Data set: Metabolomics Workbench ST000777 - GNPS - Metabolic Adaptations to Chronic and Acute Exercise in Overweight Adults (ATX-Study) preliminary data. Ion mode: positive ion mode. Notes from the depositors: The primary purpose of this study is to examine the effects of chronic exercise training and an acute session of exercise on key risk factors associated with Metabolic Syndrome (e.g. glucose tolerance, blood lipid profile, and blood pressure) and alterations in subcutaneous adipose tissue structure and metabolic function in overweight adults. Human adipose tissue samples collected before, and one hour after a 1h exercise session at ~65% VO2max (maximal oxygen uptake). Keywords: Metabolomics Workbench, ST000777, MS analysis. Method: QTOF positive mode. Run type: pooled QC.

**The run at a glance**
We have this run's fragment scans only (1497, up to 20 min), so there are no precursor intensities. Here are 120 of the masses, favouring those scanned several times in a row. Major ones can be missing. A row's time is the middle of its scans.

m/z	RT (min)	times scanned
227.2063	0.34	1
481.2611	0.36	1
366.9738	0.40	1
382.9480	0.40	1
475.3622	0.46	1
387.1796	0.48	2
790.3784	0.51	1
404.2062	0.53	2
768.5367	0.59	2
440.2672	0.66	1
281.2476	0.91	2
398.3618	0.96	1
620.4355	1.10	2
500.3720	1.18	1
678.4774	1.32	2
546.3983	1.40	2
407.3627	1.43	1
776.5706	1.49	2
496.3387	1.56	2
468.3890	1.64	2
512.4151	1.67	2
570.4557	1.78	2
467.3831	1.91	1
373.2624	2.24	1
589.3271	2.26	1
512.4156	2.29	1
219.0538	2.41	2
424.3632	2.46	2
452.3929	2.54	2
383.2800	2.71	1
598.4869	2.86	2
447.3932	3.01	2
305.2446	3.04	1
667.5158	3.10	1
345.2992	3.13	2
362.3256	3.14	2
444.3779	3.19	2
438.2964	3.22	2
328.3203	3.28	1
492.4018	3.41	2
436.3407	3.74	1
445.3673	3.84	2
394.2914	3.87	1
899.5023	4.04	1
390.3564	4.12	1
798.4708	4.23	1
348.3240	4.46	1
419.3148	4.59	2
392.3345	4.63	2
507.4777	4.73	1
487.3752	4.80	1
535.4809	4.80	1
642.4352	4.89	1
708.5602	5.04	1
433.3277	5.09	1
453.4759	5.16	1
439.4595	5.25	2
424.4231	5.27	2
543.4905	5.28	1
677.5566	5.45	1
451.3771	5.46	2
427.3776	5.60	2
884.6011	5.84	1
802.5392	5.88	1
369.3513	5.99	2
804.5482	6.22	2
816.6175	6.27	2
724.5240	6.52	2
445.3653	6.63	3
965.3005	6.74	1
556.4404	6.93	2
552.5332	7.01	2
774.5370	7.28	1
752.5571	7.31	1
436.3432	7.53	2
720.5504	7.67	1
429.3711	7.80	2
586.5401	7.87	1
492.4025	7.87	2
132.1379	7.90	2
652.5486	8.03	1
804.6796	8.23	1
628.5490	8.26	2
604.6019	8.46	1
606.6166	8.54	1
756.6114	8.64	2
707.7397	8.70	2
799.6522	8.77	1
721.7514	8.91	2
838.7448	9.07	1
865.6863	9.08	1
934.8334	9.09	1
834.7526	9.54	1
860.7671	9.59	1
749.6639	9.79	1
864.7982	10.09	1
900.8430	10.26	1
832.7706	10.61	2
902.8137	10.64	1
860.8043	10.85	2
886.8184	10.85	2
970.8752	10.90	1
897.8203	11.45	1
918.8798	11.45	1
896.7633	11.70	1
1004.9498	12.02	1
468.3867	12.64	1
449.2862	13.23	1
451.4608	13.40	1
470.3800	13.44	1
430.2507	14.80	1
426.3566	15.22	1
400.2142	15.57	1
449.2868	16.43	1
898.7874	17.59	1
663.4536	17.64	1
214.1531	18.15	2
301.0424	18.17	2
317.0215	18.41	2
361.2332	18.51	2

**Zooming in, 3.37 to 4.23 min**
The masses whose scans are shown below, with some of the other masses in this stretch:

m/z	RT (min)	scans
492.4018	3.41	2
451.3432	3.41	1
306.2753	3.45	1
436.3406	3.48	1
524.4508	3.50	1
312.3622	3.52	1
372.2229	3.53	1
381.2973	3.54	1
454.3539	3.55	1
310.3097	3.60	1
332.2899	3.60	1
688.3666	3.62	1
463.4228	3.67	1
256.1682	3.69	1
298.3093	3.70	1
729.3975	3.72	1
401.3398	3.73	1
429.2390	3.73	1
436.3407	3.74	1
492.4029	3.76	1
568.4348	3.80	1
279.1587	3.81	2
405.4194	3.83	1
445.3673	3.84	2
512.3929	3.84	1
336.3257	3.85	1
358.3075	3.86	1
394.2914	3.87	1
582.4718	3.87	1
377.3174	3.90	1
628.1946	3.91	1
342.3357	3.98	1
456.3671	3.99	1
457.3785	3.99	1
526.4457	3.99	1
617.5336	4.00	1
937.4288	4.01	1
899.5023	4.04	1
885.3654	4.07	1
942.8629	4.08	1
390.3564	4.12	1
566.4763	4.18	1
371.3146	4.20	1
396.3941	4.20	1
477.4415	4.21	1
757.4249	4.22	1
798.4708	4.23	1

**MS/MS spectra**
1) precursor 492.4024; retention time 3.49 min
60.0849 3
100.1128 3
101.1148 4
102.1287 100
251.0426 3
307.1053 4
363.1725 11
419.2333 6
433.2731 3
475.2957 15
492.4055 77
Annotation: Composition C28H55NNaO4+; not identified further. Another ion of the same compound would help confirm this.

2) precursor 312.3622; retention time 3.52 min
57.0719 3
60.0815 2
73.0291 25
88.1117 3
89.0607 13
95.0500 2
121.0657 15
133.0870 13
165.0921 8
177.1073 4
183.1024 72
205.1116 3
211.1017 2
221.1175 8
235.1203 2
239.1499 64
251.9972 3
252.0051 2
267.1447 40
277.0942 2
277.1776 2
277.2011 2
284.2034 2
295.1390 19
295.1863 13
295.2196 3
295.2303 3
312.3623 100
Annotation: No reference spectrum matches. No formula scored well. Low-mass fragments fit 89.0607 C4H9O2+, 73.0291 C3H5O2+. Possible markers: 89.0607 (polyethylene glycol unit).

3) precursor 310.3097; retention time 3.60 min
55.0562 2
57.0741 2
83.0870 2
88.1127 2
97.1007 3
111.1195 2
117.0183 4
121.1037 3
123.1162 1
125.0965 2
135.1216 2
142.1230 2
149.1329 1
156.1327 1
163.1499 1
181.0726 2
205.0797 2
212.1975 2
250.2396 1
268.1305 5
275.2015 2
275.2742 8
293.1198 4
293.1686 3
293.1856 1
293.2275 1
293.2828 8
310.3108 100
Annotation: Likely the lipid FA 20:1 amide (C20H39NO, [M+H]+).

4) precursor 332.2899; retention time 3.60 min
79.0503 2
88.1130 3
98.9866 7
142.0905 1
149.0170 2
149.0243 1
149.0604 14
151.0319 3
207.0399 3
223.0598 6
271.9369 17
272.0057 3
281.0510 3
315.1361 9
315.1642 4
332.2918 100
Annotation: Elutes with scan 3, and the two masses fit one molecule, C20H39NO, as [M+H]+ there and [M+Na]+ here. The ion is then C20H39NNaO+.

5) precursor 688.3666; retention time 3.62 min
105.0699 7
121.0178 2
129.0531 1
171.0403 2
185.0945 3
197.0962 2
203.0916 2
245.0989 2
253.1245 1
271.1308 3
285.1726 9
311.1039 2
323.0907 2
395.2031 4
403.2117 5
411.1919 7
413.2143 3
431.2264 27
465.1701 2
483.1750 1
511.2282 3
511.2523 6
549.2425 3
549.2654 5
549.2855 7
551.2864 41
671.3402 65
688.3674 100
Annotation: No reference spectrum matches. No formula scored well. Precursor loses NH3 to 671.3402. Low-mass fragments fit 105.0699 C8H9+.

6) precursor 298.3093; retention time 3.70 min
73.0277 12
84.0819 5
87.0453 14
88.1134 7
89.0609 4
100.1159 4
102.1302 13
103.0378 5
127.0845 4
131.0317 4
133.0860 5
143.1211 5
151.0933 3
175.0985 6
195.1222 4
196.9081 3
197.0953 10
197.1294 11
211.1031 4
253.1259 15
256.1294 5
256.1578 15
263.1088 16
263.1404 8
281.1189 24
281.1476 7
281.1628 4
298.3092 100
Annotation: Best ion formula, uncertain: C19H40NO+.

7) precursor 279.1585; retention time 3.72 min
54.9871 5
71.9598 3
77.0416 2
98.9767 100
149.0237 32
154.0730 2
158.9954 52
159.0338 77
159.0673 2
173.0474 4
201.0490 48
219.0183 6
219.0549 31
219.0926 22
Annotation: Best ion formula, uncertain: C16H23O4+. May be an in-source fragment. Much of the strong signal is not assigned to this ion.

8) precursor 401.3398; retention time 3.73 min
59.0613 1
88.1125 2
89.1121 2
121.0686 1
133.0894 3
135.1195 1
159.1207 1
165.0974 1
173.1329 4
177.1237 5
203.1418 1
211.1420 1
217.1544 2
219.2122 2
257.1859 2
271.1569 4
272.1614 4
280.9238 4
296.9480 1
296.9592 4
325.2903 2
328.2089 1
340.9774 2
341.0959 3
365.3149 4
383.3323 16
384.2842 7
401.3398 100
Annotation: Likely formula C27H44O2 ([M+H]+, ion C27H45O2+).

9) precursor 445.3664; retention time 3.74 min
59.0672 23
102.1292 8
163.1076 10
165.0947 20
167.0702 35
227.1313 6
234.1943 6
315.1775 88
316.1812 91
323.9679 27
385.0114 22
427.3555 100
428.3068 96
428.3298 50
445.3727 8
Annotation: Best ion formula, uncertain: C29H49O3+.

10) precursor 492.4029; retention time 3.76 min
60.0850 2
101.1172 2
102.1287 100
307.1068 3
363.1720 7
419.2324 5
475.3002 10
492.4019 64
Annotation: Best ion formula, uncertain: C30H54NO4+. A better scan would help confirm this.

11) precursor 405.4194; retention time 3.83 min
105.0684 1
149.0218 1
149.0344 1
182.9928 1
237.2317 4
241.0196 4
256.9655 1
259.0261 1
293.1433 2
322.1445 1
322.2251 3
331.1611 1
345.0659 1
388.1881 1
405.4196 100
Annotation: Best ion formula, uncertain: C27H53N2+.

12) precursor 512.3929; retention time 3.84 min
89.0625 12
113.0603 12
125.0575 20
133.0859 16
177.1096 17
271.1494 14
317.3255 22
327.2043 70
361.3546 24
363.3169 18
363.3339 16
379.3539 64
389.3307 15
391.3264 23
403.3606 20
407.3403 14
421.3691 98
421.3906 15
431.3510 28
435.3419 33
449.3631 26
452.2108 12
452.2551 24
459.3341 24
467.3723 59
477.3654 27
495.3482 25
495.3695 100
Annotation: Composition C29H54NO6+; not identified further. A better scan would help confirm this. Estimated probability 0.91.
Peak formulas, by exact mass:
  495.3695 = C29H51O6+ loss of NH3
  467.3723 = C28H51O5+ loss of CH3NO
  449.3631 = C28H49O4+ loss of CH5NO2
  431.3510 = C28H47O3+
  421.3691 = C27H49O3+ loss of C2H5NO3
  407.3403 = C25H45NO3+•
  389.3307 = C25H43NO2+•
  327.2043 = C17H29NO5+•
  113.0603 = C6H9O2+

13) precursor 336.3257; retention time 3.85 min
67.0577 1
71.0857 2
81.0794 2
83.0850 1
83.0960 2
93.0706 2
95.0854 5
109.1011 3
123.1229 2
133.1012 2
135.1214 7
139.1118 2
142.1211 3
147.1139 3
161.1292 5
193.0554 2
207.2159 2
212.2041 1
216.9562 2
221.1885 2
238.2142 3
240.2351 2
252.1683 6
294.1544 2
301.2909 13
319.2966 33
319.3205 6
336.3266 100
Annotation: Composition C22H42NO+; not identified further. A better scan would help confirm this.

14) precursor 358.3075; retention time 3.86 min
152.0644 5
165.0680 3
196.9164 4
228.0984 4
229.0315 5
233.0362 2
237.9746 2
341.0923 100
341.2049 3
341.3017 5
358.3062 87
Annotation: Best ion formula, uncertain: C22H41NNaO+. Another ion of the same compound would help confirm this.

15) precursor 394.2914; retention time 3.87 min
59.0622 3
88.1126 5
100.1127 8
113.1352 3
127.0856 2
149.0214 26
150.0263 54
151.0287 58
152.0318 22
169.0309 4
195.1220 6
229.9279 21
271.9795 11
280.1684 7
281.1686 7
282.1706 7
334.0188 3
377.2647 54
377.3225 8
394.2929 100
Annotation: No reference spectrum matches. No formula scored well. Precursor loses NH3 to 377.2647. Low-mass fragments fit 100.1127 C6H14N+, 88.1126 C5H14N+.

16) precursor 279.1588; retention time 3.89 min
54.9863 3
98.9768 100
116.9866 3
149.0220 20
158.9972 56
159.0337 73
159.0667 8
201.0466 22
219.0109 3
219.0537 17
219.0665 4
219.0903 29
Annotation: Likely calcium adduct ion: CaC10H27N2O4+. Estimated probability 0.73.

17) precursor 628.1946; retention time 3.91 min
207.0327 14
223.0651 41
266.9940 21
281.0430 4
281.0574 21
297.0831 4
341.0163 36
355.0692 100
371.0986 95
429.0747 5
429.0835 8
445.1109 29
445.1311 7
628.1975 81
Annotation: Likely siloxane background ion. Estimated probability 0.95.

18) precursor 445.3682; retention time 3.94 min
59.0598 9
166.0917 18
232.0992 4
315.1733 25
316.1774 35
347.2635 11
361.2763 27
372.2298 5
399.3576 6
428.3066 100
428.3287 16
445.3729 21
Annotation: Best ion formula, uncertain: C29H49O3+. A better scan would help confirm this.

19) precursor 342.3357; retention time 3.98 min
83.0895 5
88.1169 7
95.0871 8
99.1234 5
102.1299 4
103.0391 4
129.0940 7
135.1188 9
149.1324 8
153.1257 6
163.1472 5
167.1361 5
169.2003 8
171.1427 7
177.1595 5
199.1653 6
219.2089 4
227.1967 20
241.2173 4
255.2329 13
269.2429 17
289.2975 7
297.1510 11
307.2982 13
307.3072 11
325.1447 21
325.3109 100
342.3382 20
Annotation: Composition C21H44NO2+; not identified further. Estimated probability 0.98.
Peak formulas, by exact mass:
  342.3382 = precursor
  325.3109 = C21H41O2+ loss of NH3
  307.2982 = C21H39O+ loss of H2O + NH3
  255.2329 = C16H31O2+ loss of C5H13N
  241.2173 = C15H29O2+
  163.1472 = C12H19+
  149.1324 = C11H17+

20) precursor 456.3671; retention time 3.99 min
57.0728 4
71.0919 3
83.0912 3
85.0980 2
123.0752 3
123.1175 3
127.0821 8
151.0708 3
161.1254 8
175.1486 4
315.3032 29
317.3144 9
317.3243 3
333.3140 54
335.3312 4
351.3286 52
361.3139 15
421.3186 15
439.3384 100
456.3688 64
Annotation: Composition C26H50NO5+; not identified further. A better scan would help confirm this.

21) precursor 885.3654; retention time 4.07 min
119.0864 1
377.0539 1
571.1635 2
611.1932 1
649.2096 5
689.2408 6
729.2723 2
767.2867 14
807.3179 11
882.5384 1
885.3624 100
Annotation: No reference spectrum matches. No formula scored well. Precursor loses C6H6 to 807.3179. Low-mass fragments fit 119.0864 C9H11+.

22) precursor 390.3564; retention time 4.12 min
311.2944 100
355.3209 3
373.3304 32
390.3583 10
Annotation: Composition C22H48NO4+; not identified further. Estimated probability 1.00.
Peak formulas, by exact mass:
  390.3583 = precursor
  373.3304 = C22H45O4+ loss of NH3
  311.2944 = C20H39O2+

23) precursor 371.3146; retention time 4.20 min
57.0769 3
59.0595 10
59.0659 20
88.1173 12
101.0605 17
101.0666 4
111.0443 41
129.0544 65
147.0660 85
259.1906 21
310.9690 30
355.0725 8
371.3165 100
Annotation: Likely Di(2-ethylhexyl) adipate, CCCCC(CC)COC(=O)CCCCC(=O)OCC(CC)CCCC (C22H42O4, [M+H]+). Estimated probability 0.86. Class: Fatty Acyls.
Peak formulas, by exact mass:
  371.3165 = precursor
  259.1906 = C14H27O4+
  147.0660 = C6H11O4+
  129.0544 = C6H9O3+
  111.0443 = C6H7O2+
  101.0605 = C5H9O2+
Chance of each structure for C22H42O4 [M+H]+:
  Di(2-ethylhexyl) adipate, CCCCC(CC)COC(=O)CCCCC(=O)OCC(CC)CCCC: 86%
  Dioctyl adipate, CCCCCCCCOC(=O)CCCCC(=O)OCCCCCCCC: 3%
  something else: 11%

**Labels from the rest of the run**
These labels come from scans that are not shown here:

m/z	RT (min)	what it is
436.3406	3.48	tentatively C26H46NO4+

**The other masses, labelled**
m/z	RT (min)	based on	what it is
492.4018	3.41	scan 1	probably C28H55NNaO4+
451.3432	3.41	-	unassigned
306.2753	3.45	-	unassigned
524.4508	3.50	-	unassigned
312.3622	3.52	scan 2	unassigned
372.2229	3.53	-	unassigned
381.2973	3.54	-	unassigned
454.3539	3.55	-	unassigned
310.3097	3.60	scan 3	likely FA 20:1 amide, C20H39NO [M+H]+
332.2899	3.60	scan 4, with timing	probably [M+Na]+ of the molecule that gives 310.3097 (likely FA 20:1 amide)
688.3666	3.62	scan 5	unassigned
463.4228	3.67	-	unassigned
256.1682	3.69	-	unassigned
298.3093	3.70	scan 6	tentatively C19H40NO+
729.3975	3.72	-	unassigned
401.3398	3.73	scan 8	probably C27H44O2 [M+H]+
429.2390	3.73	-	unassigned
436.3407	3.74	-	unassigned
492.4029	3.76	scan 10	tentatively C30H54NO4+
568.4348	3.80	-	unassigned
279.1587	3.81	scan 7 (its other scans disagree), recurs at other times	tentatively C16H23O4+ (the spectrum may be mixed) (perhaps background, or a peak's tail)
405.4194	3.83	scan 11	tentatively C27H53N2+
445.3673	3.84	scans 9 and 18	tentatively C29H49O3+
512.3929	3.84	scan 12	probably C29H54NO6+
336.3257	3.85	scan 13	probably C22H42NO+
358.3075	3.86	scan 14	tentatively C22H41NNaO+
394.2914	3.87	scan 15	unassigned
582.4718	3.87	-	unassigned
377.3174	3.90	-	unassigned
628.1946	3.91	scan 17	probably a siloxane background ion
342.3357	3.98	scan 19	C21H44NO2+
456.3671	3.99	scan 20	probably C26H50NO5+
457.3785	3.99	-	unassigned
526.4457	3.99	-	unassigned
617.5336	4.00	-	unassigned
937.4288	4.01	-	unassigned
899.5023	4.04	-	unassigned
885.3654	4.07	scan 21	unassigned
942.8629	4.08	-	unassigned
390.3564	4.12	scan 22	C22H48NO4+
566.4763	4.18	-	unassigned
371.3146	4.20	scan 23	likely Di(2-ethylhexyl) adipate, C22H42O4 [M+H]+, usually a lab contaminant
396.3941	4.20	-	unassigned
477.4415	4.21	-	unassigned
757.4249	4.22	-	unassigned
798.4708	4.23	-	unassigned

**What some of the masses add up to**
- At 3.60 min, 2 masses probably come from one molecule, likely FA 20:1 amide (C20H39NO): 310.3097 [M+H]+ and 332.2899 [M+Na]+.